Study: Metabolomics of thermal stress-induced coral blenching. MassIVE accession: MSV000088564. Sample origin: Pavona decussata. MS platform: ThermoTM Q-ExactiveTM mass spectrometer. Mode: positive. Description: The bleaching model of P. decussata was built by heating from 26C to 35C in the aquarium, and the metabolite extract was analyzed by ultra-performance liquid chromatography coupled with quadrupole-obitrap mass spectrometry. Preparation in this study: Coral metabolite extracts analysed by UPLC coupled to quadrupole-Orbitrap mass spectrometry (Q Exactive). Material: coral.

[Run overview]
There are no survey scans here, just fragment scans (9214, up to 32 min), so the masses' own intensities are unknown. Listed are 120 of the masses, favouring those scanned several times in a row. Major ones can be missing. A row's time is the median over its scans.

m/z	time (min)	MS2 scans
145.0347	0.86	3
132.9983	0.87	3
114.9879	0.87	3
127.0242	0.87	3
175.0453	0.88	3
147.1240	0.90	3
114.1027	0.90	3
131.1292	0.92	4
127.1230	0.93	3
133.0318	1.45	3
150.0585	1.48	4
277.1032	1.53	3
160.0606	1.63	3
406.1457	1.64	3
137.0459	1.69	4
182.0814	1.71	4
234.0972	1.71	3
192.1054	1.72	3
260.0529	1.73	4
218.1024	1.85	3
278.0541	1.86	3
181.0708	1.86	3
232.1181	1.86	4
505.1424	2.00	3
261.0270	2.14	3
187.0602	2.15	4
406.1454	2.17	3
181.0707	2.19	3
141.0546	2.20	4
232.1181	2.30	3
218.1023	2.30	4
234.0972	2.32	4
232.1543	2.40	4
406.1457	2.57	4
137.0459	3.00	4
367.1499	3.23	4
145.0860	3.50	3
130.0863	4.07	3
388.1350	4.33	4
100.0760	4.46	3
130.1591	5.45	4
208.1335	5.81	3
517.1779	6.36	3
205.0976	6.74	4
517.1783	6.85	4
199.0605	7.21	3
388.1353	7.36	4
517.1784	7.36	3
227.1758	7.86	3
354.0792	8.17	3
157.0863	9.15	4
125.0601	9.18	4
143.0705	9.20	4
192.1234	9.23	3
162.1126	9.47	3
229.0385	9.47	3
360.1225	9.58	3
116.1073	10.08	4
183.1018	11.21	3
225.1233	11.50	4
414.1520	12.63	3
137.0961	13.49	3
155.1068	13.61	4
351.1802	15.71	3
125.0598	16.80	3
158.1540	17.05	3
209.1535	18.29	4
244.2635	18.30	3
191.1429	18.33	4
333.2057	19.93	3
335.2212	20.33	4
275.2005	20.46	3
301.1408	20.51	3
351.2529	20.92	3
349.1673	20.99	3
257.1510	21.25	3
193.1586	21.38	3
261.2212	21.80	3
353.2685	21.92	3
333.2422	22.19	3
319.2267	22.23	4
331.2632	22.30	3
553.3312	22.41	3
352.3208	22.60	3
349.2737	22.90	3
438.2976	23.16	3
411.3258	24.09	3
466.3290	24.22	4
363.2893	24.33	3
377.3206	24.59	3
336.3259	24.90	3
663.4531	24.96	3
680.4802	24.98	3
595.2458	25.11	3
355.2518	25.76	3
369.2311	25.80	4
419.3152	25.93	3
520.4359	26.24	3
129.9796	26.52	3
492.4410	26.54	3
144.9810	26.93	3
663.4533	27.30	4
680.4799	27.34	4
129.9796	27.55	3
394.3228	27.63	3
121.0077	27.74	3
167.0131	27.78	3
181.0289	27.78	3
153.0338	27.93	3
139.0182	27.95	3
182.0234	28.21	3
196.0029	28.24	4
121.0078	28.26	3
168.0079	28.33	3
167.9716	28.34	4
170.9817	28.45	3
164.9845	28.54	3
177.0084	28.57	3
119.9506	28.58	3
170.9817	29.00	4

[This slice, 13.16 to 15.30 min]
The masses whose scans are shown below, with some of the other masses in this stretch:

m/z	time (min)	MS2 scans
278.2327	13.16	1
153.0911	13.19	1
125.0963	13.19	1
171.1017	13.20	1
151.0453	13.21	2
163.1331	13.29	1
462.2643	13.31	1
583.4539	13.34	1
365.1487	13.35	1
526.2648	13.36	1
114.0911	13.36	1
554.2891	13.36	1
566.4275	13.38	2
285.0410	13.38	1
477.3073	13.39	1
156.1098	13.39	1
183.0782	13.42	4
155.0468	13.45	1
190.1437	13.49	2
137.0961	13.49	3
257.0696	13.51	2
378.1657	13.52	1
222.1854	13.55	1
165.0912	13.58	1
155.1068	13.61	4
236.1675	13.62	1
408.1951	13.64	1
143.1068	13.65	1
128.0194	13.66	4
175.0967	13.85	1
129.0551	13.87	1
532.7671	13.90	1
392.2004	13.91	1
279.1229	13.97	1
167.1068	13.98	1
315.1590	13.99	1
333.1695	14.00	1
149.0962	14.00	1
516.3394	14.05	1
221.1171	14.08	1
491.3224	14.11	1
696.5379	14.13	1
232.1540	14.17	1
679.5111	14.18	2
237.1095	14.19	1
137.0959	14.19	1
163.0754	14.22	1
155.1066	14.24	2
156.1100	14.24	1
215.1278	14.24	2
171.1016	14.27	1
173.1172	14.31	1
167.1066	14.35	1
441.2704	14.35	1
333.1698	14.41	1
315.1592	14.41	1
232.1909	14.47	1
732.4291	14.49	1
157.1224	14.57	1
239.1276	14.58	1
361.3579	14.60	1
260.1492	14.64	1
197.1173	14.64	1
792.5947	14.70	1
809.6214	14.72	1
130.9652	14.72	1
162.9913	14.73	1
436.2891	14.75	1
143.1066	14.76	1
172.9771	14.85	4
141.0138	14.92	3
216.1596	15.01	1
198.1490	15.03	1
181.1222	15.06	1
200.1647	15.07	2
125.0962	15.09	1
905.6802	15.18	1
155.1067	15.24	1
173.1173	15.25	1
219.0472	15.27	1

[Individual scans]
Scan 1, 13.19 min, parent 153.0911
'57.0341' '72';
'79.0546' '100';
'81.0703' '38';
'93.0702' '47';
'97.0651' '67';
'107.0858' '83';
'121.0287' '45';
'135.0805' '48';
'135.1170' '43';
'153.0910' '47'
Likely formula C9H12O2 ([M+H]+, ion C9H13O2+). Estimated probability 0.74.
Peaks: 57.0341 = C3H5O+ (C6H8O lost); 79.0546 = C6H7+ (C3H6O2 lost); 81.0703 = C6H9+ (C3H4O2 lost); 93.0702 = C7H9+ (C2H4O2 lost); 97.0651 = C6H9O+ (C3H4O lost); 107.0858 = C8H11+ (CH2O2 lost); 135.0805 = C9H11O+ (H2O lost); 153.0910 = precursor
Chance of each structure for C9H12O2 [M+H]+: 2-Propenyl 2,4-hexadienoate, C=CCOC(=O)C=CC=CC: 0.07; [(2Z,4Z)-hepta-2,4,6-trienyl] acetate, C=CC=CC=CCOC(C)=O: 0.04; none of these: 0.89

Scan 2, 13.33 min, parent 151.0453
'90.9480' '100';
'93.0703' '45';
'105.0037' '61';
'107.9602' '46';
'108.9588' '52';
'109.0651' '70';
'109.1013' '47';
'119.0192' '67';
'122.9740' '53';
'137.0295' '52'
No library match. Formula: undetermined. Losses from the precursor: CH4O to 119.0192, C2H6O to 105.0037.

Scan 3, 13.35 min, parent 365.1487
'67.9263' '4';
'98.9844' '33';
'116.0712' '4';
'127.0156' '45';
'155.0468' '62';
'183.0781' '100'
The ion is C12H31O8P2+. Estimated probability 1.00. Class: Organic phosphoric acids and derivatives.
Peaks: 98.9844 = H4O4P+; 127.0156 = C2H8O4P+; 155.0468 = C4H12O4P+; 183.0781 = C6H16O4P+

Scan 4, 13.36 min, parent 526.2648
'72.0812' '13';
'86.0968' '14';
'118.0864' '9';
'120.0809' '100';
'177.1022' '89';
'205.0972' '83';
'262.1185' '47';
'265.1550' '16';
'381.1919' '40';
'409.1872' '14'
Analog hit: PheGlyGlyPhe | NC(Cc1ccccc1)C(=O)NCC(=O)NCC(=O)NC(Cc1ccccc1)C(=O)O | [M+H]+ | delta +99.0684 | +C5H9NO. 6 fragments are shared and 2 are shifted. Ion C27H36N5O6+, neutral C27H35N5O6. Treat the relationship as a lead only.
Peaks: 120.0809 = C8H10N+; 177.1022 = C10H13N2O+; 205.0972 = C11H13N2O2+; 262.1185 = C13H16N3O3+; 265.1550 = C14H21N2O3+; 381.1919 = C21H25N4O3+; 409.1872 = C22H25N4O4+

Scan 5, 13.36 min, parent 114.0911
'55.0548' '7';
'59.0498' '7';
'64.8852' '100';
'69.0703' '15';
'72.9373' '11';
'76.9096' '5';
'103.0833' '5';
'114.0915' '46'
Ion formula probably C6H12NO+. Some main peaks are unassigned, so the spectrum may be mixed.

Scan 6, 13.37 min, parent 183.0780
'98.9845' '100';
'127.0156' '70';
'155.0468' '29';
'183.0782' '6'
Triethyl phosphate, CCOP(=O)(OCC)OCC; C6H15O4P, [M+H]+. No standard was run. Estimated probability 0.98. Class: Organic phosphoric acids and derivatives.
Peaks: 98.9845 = H4O4P+ (C6H12 lost); 127.0156 = C2H8O4P+ (C4H8 lost); 155.0468 = C4H12O4P+ (C2H4 lost); 183.0782 = precursor
Chance of each structure for C6H15O4P [M+H]+: Triethyl phosphate, CCOP(=O)(OCC)OCC: 0.98; none of these: 0.02

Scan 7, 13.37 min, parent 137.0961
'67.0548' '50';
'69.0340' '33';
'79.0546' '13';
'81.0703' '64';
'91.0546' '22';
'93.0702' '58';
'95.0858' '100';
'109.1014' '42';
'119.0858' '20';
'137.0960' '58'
The ion is C9H13O+. Estimated probability 1.00.
Peaks: 67.0548 = C5H7+ (C4H6O lost); 69.0340 = C4H5O+ (C5H8 lost); 79.0546 = C6H7+ (C3H6O lost); 81.0703 = C6H9+ (C3H4O lost); 91.0546 = C7H7+ (C2H6O lost); 93.0702 = C7H9+ (C2H4O lost); 95.0858 = C7H11+ (C2H2O lost); 109.1014 = C8H13+ (CO lost); 119.0858 = C9H11+ (H2O lost); 137.0960 = precursor

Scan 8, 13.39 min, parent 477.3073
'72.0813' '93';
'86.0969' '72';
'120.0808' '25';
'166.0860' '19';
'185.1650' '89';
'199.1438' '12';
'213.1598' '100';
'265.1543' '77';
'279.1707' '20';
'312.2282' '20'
Likely formula C25H40N4O5 ([M+H]+, ion C25H41N4O5+). Estimated probability 0.98. Class: Polypeptides.
Peaks: 72.0813 = C4H10N+; 86.0969 = C5H12N+; 120.0808 = C8H10N+; 166.0860 = C9H12NO2+; 185.1650 = C10H21N2O+; 199.1438 = C10H19N2O2+; 213.1598 = C11H21N2O2+; 265.1543 = C14H21N2O3+; 279.1707 = C15H23N2O3+; 312.2282 = C16H30N3O3+
Chance of each structure for C25H40N4O5 [M+H]+: CCC(C)C(N)C(=O)NC(C(=O)NC(C(=O)NC(Cc1ccccc1)C(=O)O)C(C)C)C(C)C (in silico): 0.19; CC(C)CC(N)C(=O)NC(C(=O)NC(C(=O)NC(Cc1ccccc1)C(=O)O)C(C)C)C(C)C (in silico): 0.03; none of these: 0.78

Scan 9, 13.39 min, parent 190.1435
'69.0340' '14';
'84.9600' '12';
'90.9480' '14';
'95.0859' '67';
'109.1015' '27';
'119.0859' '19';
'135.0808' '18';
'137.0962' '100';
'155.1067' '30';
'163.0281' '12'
Likely formula C9H16O3 ([M+NH4]+, ion C9H20NO3+). Estimated probability 0.93.
Peaks: 69.0340 = C4H5O+; 95.0859 = C7H11+; 109.1015 = C8H13+; 119.0859 = C9H11+; 137.0962 = C9H13O+ (2 H2O + NH3 lost); 155.1067 = C9H15O2+ (H2O + NH3 lost)

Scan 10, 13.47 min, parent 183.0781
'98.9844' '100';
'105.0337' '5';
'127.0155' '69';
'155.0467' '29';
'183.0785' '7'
Triethyl phosphate, CCOP(=O)(OCC)OCC; C6H15O4P, [M+H]+. No standard was run. Estimated probability 0.98. Class: Organic phosphoric acids and derivatives.
Peaks: 98.9844 = H4O4P+ (C6H12 lost); 127.0155 = C2H8O4P+ (C4H8 lost); 155.0467 = C4H12O4P+ (C2H4 lost); 183.0785 = precursor
Chance of each structure for C6H15O4P [M+H]+: Triethyl phosphate, CCOP(=O)(OCC)OCC: 0.98; none of these: 0.02

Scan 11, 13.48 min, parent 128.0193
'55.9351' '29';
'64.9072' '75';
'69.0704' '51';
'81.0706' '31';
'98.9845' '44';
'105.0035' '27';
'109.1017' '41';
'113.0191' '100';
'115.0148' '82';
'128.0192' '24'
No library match. Formula: undetermined.

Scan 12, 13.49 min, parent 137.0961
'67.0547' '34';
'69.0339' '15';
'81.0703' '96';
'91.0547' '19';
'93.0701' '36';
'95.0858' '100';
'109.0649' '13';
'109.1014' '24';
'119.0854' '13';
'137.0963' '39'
Comes out with scan 9, and together they fit one molecule, C9H16O3, as [M+NH4]+ there and [M+H-2H2O]+ here. So this ion is probably C9H13O+.
Peaks: 67.0547 = C5H7+ (C4H6O lost); 69.0339 = C4H5O+ (C5H8 lost); 81.0703 = C6H9+ (C3H4O lost); 91.0547 = C7H7+ (C2H6O lost); 93.0701 = C7H9+ (C2H4O lost); 95.0858 = C7H11+ (C2H2O lost); 109.0649 = C7H9O+ (C2H4 lost); 109.1014 = C8H13+ (CO lost); 119.0854 = C9H11+ (H2O lost); 137.0963 = precursor
Chance of each structure for C9H12O [M+H]+: 4-Ethyl-2-methylphenol, CCc1ccc(O)c(C)c1: 0.05; 2-Ethyl-6-methylphenol, CCc1cccc(C)c1O: 0.04; Cc1ccc(C(C)O)cc1: 0.04; 2-Ethyl-4-methylphenol, CCc1cc(C)ccc1O: 0.03; none of these: 0.84

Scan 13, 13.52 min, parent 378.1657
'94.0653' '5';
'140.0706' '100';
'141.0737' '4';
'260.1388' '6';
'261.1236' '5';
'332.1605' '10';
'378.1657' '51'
Likely formula C18H23N3O6 ([M+H]+, ion C18H24N3O6+). Estimated probability 0.71.
Peaks: 94.0653 = C6H8N+; 140.0706 = C7H10NO2+; 261.1236 = C14H17N2O3+; 332.1605 = C17H22N3O4+ (CH2O2 lost); 378.1657 = precursor

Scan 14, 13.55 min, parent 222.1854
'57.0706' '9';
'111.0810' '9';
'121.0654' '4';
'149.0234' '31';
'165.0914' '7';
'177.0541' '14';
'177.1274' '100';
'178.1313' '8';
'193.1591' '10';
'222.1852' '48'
The ion is C14H24NO+. Estimated probability 0.96. Class: Benzene and substituted derivatives.
Peaks: 57.0706 = C4H9+; 111.0810 = C7H11O+; 121.0654 = C8H9O+; 177.1274 = C12H17O+ (C2H7N lost); 193.1591 = C13H21O+ (CH3N lost); 222.1852 = precursor

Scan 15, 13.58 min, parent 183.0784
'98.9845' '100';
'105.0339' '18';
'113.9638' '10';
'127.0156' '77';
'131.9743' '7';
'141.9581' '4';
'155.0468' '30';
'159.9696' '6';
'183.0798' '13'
Triethyl phosphate, CCOP(=O)(OCC)OCC; C6H15O4P, [M+H]+. No standard was run. Estimated probability 0.96. Class: Organic phosphoric acids and derivatives.
Peaks: 98.9845 = H4O4P+ (C6H12 lost); 127.0156 = C2H8O4P+ (C4H8 lost); 155.0468 = C4H12O4P+ (C2H4 lost); 183.0798 = precursor
Chance of each structure for C6H15O4P [M+H]+: Triethyl phosphate, CCOP(=O)(OCC)OCC: 0.96; none of these: 0.04

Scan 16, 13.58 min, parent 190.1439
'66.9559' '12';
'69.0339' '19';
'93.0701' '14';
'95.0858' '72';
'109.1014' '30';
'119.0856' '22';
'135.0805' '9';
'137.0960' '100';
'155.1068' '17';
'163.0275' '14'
Likely formula C9H16O3 ([M+NH4]+, ion C9H20NO3+). Estimated probability 0.94.
Peaks: 69.0339 = C4H5O+; 93.0701 = C7H9+; 95.0858 = C7H11+; 109.1014 = C8H13+; 119.0856 = C9H11+; 137.0960 = C9H13O+ (2 H2O + NH3 lost); 155.1068 = C9H15O2+ (H2O + NH3 lost)

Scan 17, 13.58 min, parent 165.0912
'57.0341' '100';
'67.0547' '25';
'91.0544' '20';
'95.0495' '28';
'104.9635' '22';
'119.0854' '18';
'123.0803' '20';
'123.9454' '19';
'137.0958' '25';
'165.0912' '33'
The ion is C10H13O2+. Estimated probability 1.00.
Peaks: 57.0341 = C3H5O+; 67.0547 = C5H7+ (C5H6O2 lost); 91.0544 = C7H7+ (C3H6O2 lost); 95.0495 = C6H7O+ (C4H6O lost); 119.0854 = C9H11+ (CH2O2 lost); 123.0803 = C8H11O+ (C2H2O lost); 137.0958 = C9H13O+ (CO lost); 165.0912 = precursor

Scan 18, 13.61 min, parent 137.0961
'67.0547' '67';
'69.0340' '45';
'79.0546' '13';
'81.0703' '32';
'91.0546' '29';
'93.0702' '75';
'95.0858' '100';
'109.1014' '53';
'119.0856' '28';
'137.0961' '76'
This mass peaks at the same time as that of scan 9, and the two masses fit one molecule, C9H16O3, as [M+NH4]+ there and [M+H-2H2O]+ here. That would make the ion C9H13O+.
Peaks: 67.0547 = C5H7+ (C4H6O lost); 69.0340 = C4H5O+ (C5H8 lost); 79.0546 = C6H7+ (C3H6O lost); 81.0703 = C6H9+ (C3H4O lost); 91.0546 = C7H7+ (C2H6O lost); 93.0702 = C7H9+ (C2H4O lost); 95.0858 = C7H11+ (C2H2O lost); 109.1014 = C8H13+ (CO lost); 119.0856 = C9H11+ (H2O lost); 137.0961 = precursor

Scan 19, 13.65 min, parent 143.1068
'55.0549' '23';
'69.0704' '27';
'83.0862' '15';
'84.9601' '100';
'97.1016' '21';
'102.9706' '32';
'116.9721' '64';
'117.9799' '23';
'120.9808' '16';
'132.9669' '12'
Likely formula C8H14O2 ([M+H]+, ion C8H15O2+). Some main peaks are unassigned, so the spectrum may be mixed.

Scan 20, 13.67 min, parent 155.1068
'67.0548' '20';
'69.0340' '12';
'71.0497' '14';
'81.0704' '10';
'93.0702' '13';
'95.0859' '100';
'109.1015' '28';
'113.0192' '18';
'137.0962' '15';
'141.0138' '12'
Likely formula C9H14O2 ([M+H]+, ion C9H15O2+). Estimated probability 0.76.
Peaks: 67.0548 = C5H7+ (C4H8O2 lost); 69.0340 = C4H5O+ (C5H10O lost); 71.0497 = C4H7O+ (C5H8O lost); 81.0704 = C6H9+ (C3H6O2 lost); 93.0702 = C7H9+ (C2H6O2 lost); 95.0859 = C7H11+ (C2H4O2 lost); 109.1015 = C8H13+ (CH2O2 lost); 137.0962 = C9H13O+ (H2O lost)
Chance of each structure for C9H14O2 [M+H]+: 5-pentyl-3H-furan-2-one, CCCCCC1=CCC(=O)O1: 0.12; none of these: 0.88

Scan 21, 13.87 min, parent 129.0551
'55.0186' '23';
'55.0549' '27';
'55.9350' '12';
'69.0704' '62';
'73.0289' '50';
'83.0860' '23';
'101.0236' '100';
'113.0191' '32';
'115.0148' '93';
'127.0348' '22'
Ion formula probably C6H9O3+. May be an in-source fragment. Estimated probability 0.58.
Peaks: 55.0186 = C3H3O+ (C3H6O2 lost); 55.0549 = C4H7+ (C2H2O3 lost); 73.0289 = C3H5O2+ (C3H4O lost); 101.0236 = C4H5O3+ (C2H4 lost)

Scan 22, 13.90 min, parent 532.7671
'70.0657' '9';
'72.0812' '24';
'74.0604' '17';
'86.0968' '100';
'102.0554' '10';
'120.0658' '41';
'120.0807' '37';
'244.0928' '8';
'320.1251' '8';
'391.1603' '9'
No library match. Formula: undetermined. By mass alone: 120.0807 C8H10N+, 120.0658 C4H10NO3+, 102.0554 C4H8NO2+, 86.0968 C5H12N+, 74.0604 C3H8NO+, 72.0812 C4H10N+, 70.0657 C4H8N+. Commonly read as 120.0807 (phenylalanine immonium), 86.0968 (leucine or isoleucine immonium), though other structures fit.

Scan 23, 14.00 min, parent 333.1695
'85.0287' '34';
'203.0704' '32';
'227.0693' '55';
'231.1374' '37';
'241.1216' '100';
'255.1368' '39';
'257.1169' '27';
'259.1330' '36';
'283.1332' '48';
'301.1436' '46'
The ion is C19H25O5+. Estimated probability 0.92.
Peaks: 85.0287 = C4H5O2+; 203.0704 = C12H11O3+; 257.1169 = C16H17O3+ (C3H8O2 lost); 259.1330 = C16H19O3+ (C3H6O2 lost); 283.1332 = C18H19O3+; 301.1436 = C18H21O4+ (CH4O lost)

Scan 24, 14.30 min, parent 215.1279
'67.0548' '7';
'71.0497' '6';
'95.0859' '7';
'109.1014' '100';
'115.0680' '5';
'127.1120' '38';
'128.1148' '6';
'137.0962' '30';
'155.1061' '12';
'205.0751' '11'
Likely formula C11H18O4 ([M+H]+, ion C11H19O4+). Estimated probability 0.94.
Peaks: 67.0548 = C5H7+; 71.0497 = C4H7O+; 95.0859 = C7H11+; 109.1014 = C8H13+; 127.1120 = C8H15O+ (C3H4O3 lost); 137.0962 = C9H13O+ (C2H6O3 lost); 155.1061 = C9H15O2+ (C2H4O2 lost)

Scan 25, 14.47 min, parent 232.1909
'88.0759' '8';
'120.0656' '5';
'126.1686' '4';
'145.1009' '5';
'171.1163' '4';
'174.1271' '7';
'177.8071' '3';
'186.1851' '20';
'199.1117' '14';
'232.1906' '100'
Likely formula C12H25NO3 ([M+H]+, ion C12H26NO3+).

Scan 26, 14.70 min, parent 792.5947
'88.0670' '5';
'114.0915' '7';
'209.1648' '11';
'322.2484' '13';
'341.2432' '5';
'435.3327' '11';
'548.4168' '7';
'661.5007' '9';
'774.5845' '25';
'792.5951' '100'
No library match. Formula: undetermined. Losses from the precursor: H2O to 774.5845. By mass alone: 114.0915 C6H12NO+.

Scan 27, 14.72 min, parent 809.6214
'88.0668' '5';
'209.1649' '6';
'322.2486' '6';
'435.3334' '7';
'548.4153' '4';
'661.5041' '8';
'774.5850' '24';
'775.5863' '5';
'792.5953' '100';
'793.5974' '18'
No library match. Formula: undetermined. Losses from the precursor: NH3 to 792.5953, H2O + NH3 to 774.5850.

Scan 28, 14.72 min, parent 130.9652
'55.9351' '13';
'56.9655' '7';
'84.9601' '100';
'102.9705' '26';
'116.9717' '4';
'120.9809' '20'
Reads as inorganic or metal-containing ion. Estimated probability 0.80.

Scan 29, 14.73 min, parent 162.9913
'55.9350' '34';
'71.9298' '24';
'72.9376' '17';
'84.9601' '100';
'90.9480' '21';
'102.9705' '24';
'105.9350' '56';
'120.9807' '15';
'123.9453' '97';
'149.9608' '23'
Reads as inorganic or metal-containing ion. Estimated probability 0.80.

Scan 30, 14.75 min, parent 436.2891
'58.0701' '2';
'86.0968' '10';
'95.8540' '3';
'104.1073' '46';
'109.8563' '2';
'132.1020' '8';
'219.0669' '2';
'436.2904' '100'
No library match. Ranked ion formulas (unconfirmed): C25H42NO3S+ 0.18; C21H42NO8+ 0.13. By mass alone: 132.1020 C6H14NO2+, 104.1073 C5H14NO+, 86.0968 C5H12N+. Commonly read as 104.1073 (choline), 86.0968 (leucine or isoleucine immonium), though other structures fit.

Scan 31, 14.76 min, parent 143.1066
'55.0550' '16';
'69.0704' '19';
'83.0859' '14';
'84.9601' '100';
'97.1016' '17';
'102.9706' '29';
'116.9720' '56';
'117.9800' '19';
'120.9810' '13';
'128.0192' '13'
Likely formula C8H14O2 ([M+H]+, ion C8H15O2+). Some main peaks are unassigned, so the spectrum may be mixed.

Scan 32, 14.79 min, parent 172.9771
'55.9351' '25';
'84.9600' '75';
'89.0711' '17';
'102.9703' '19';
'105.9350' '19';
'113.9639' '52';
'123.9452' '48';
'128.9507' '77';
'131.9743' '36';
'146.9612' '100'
Reads as inorganic or metal-containing ion. Estimated probability 0.80.

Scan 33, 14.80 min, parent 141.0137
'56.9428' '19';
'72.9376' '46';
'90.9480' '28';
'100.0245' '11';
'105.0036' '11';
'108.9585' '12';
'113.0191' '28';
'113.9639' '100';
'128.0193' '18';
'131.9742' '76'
Reads as inorganic or metal-containing ion. Estimated probability 0.80.

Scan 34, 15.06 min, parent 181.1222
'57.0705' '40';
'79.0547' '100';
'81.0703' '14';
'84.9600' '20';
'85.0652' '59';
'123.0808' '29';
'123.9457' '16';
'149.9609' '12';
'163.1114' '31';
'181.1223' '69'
The ion is C11H17O2+. Estimated probability 0.94.
Peaks: 57.0705 = C4H9+; 79.0547 = C6H7+; 81.0703 = C6H9+; 85.0652 = C5H9O+ (C6H8O lost); 123.0808 = C8H11O+ (C3H6O lost); 163.1114 = C11H15O+ (H2O lost); 181.1223 = precursor

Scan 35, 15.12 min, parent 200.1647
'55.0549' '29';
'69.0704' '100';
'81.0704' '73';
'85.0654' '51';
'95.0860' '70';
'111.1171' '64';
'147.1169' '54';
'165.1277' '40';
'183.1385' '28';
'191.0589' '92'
The ion is C11H22NO2+. Estimated probability 0.98.
Peaks: 55.0549 = C4H7+; 69.0704 = C5H9+; 81.0704 = C6H9+; 85.0654 = C5H9O+; 95.0860 = C7H11+; 111.1171 = C8H15+ (C3H7NO2 lost); 147.1169 = C11H15+ (2 H2O + NH3 lost); 165.1277 = C11H17O+ (H2O + NH3 lost); 183.1385 = C11H19O2+ (NH3 lost)

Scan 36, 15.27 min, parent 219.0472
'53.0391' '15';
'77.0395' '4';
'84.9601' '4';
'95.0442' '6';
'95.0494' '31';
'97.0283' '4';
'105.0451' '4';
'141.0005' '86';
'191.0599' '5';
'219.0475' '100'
[M+H]+ of C12H10O2S, probably Diphenylsulfone, O=S(=O)(c1ccccc1)c1ccccc1. Estimated probability 0.89. Class: Benzene and substituted derivatives.
Peaks: 53.0391 = C4H5+; 77.0395 = C6H5+ phenyl; 95.0494 = C6H7O+; 97.0283 = C5H5O2+; 141.0005 = C6H5O2S+ (piece *S(=O)(=O)c1ccccc1); 219.0475 = precursor
Chance of each structure for C12H10O2S [M+H]+: Diphenylsulfone, O=S(=O)(c1ccccc1)c1ccccc1: 0.89; none of these: 0.11

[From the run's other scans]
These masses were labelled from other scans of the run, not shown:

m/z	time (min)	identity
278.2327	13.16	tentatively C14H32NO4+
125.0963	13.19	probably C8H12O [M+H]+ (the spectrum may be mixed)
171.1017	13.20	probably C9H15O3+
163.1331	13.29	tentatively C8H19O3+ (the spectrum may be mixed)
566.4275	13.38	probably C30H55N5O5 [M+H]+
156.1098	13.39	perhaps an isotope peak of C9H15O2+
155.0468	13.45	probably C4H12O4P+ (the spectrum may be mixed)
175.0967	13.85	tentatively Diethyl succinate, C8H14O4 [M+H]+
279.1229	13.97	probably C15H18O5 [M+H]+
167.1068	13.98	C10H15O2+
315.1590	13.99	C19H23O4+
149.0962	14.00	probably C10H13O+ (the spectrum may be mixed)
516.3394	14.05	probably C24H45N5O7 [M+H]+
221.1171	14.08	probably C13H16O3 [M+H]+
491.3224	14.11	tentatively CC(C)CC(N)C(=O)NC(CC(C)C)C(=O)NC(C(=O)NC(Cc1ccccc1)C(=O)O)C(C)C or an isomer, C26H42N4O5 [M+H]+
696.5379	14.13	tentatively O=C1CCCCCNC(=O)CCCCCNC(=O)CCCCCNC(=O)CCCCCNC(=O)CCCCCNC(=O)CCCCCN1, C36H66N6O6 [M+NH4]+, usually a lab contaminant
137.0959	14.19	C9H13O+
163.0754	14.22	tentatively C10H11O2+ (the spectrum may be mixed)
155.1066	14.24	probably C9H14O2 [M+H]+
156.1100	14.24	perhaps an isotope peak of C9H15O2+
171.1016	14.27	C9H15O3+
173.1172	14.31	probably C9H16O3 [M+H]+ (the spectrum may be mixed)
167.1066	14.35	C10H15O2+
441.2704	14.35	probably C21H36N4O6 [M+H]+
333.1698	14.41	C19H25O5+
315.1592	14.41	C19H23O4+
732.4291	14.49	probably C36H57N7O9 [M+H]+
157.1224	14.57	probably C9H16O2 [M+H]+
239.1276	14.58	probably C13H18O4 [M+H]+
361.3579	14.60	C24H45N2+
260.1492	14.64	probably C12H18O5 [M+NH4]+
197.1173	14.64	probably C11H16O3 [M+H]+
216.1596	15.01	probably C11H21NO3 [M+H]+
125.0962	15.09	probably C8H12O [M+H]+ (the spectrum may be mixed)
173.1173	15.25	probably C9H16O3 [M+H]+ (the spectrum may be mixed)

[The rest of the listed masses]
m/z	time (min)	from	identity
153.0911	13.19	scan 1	probably C9H12O2 [M+H]+
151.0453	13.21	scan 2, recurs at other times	not assigned (perhaps background, or a peak's tail)
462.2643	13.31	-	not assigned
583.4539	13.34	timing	probably [M+NH4]+ of the molecule that gives 566.4275 (C30H55N5O5)
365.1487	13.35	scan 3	C12H31O8P2+
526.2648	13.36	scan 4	probably C27H35N5O6 [M+H]+
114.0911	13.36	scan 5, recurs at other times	tentatively C6H12NO+ (the spectrum may be mixed) (perhaps background, or a peak's tail)
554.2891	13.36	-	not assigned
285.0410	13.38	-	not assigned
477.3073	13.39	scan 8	probably C25H40N4O5 [M+H]+
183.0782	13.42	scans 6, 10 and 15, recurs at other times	Triethyl phosphate, C6H15O4P [M+H]+, usually a lab contaminant (perhaps background, or a peak's tail)
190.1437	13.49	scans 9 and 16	probably C9H16O3 [M+NH4]+
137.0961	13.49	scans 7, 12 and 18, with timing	probably [M+H-2H2O]+ of the molecule that gives 190.1437 (C9H16O3)
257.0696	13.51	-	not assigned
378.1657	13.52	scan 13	probably C18H23N3O6 [M+H]+
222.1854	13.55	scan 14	C14H24NO+
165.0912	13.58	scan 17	C10H13O2+
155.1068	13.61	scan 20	probably C9H14O2 [M+H]+
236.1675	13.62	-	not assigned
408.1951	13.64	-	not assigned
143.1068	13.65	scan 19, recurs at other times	probably C8H14O2 [M+H]+ (the spectrum may be mixed) (perhaps background, or a peak's tail)
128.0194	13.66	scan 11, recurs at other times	not assigned (perhaps background, or a peak's tail)
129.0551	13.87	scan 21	tentatively C6H9O3+
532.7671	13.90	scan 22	not assigned
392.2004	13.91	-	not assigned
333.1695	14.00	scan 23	C19H25O5+
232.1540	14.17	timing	probably [M+NH4]+ of the molecule that gives 215.1278 (C11H18O4)
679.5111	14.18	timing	probably [M+H]+ of the molecule that gives 696.5379 (C36H66N6O6), usually a lab contaminant
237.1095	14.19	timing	probably [M+Na]+ of the molecule that gives 215.1278 (C11H18O4)
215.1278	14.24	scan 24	probably C11H18O4 [M+H]+
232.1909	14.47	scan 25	probably C12H25NO3 [M+H]+
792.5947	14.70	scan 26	not assigned
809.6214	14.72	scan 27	not assigned
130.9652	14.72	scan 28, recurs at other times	probably an inorganic or metal-containing ion (perhaps background, or a peak's tail)
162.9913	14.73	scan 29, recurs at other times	probably an inorganic or metal-containing ion (perhaps background, or a peak's tail)
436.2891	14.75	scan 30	not assigned
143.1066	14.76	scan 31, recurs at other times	probably C8H14O2 [M+H]+ (the spectrum may be mixed) (perhaps background, or a peak's tail)
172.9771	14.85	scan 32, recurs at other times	probably an inorganic or metal-containing ion (perhaps background, or a peak's tail)
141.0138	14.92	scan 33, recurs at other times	probably an inorganic or metal-containing ion (perhaps background, or a peak's tail)
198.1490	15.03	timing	probably [M+H-H2O]+ of the molecule that gives 216.1596 (C11H21NO3)
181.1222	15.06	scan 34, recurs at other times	C11H17O2+ (perhaps background, or a peak's tail)
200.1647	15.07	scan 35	C11H22NO2+
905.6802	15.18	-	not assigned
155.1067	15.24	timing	probably [M+H-H2O]+ of the molecule that gives 173.1173 (C9H16O3)
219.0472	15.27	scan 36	likely Diphenylsulfone, C12H10O2S [M+H]+, usually a lab contaminant

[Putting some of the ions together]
- At 13.38 min, 2 masses probably come from one molecule, C30H55N5O5: 566.4275 [M+H]+ and 583.4539 [M+NH4]+.
- At 13.49 min, 2 masses probably come from one molecule, C9H16O3: 190.1437 [M+NH4]+ and 137.0961 [M+H-2H2O]+.
- At 14.13 min, 2 masses probably come from one molecule, tentatively O=C1CCCCCNC(=O)CCCCCNC(=O)CCCCCNC(=O)CCCCCNC(=O)CCCCCNC(=O)CCCCCN1 (C36H66N6O6), usually a lab contaminant: 696.5379 [M+NH4]+ and 679.5111 [M+H]+.
- At 14.24 min, 3 masses probably come from one molecule, C11H18O4: 215.1278 [M+H]+, 237.1095 [M+Na]+ and 232.1540 [M+NH4]+.
- At 15.01 min, 2 masses probably come from one molecule, C11H21NO3: 216.1596 [M+H]+ and 198.1490 [M+H-H2O]+.
- At 15.25 min, 2 masses probably come from one molecule, C9H16O3: 173.1173 [M+H]+ and 155.1067 [M+H-H2O]+.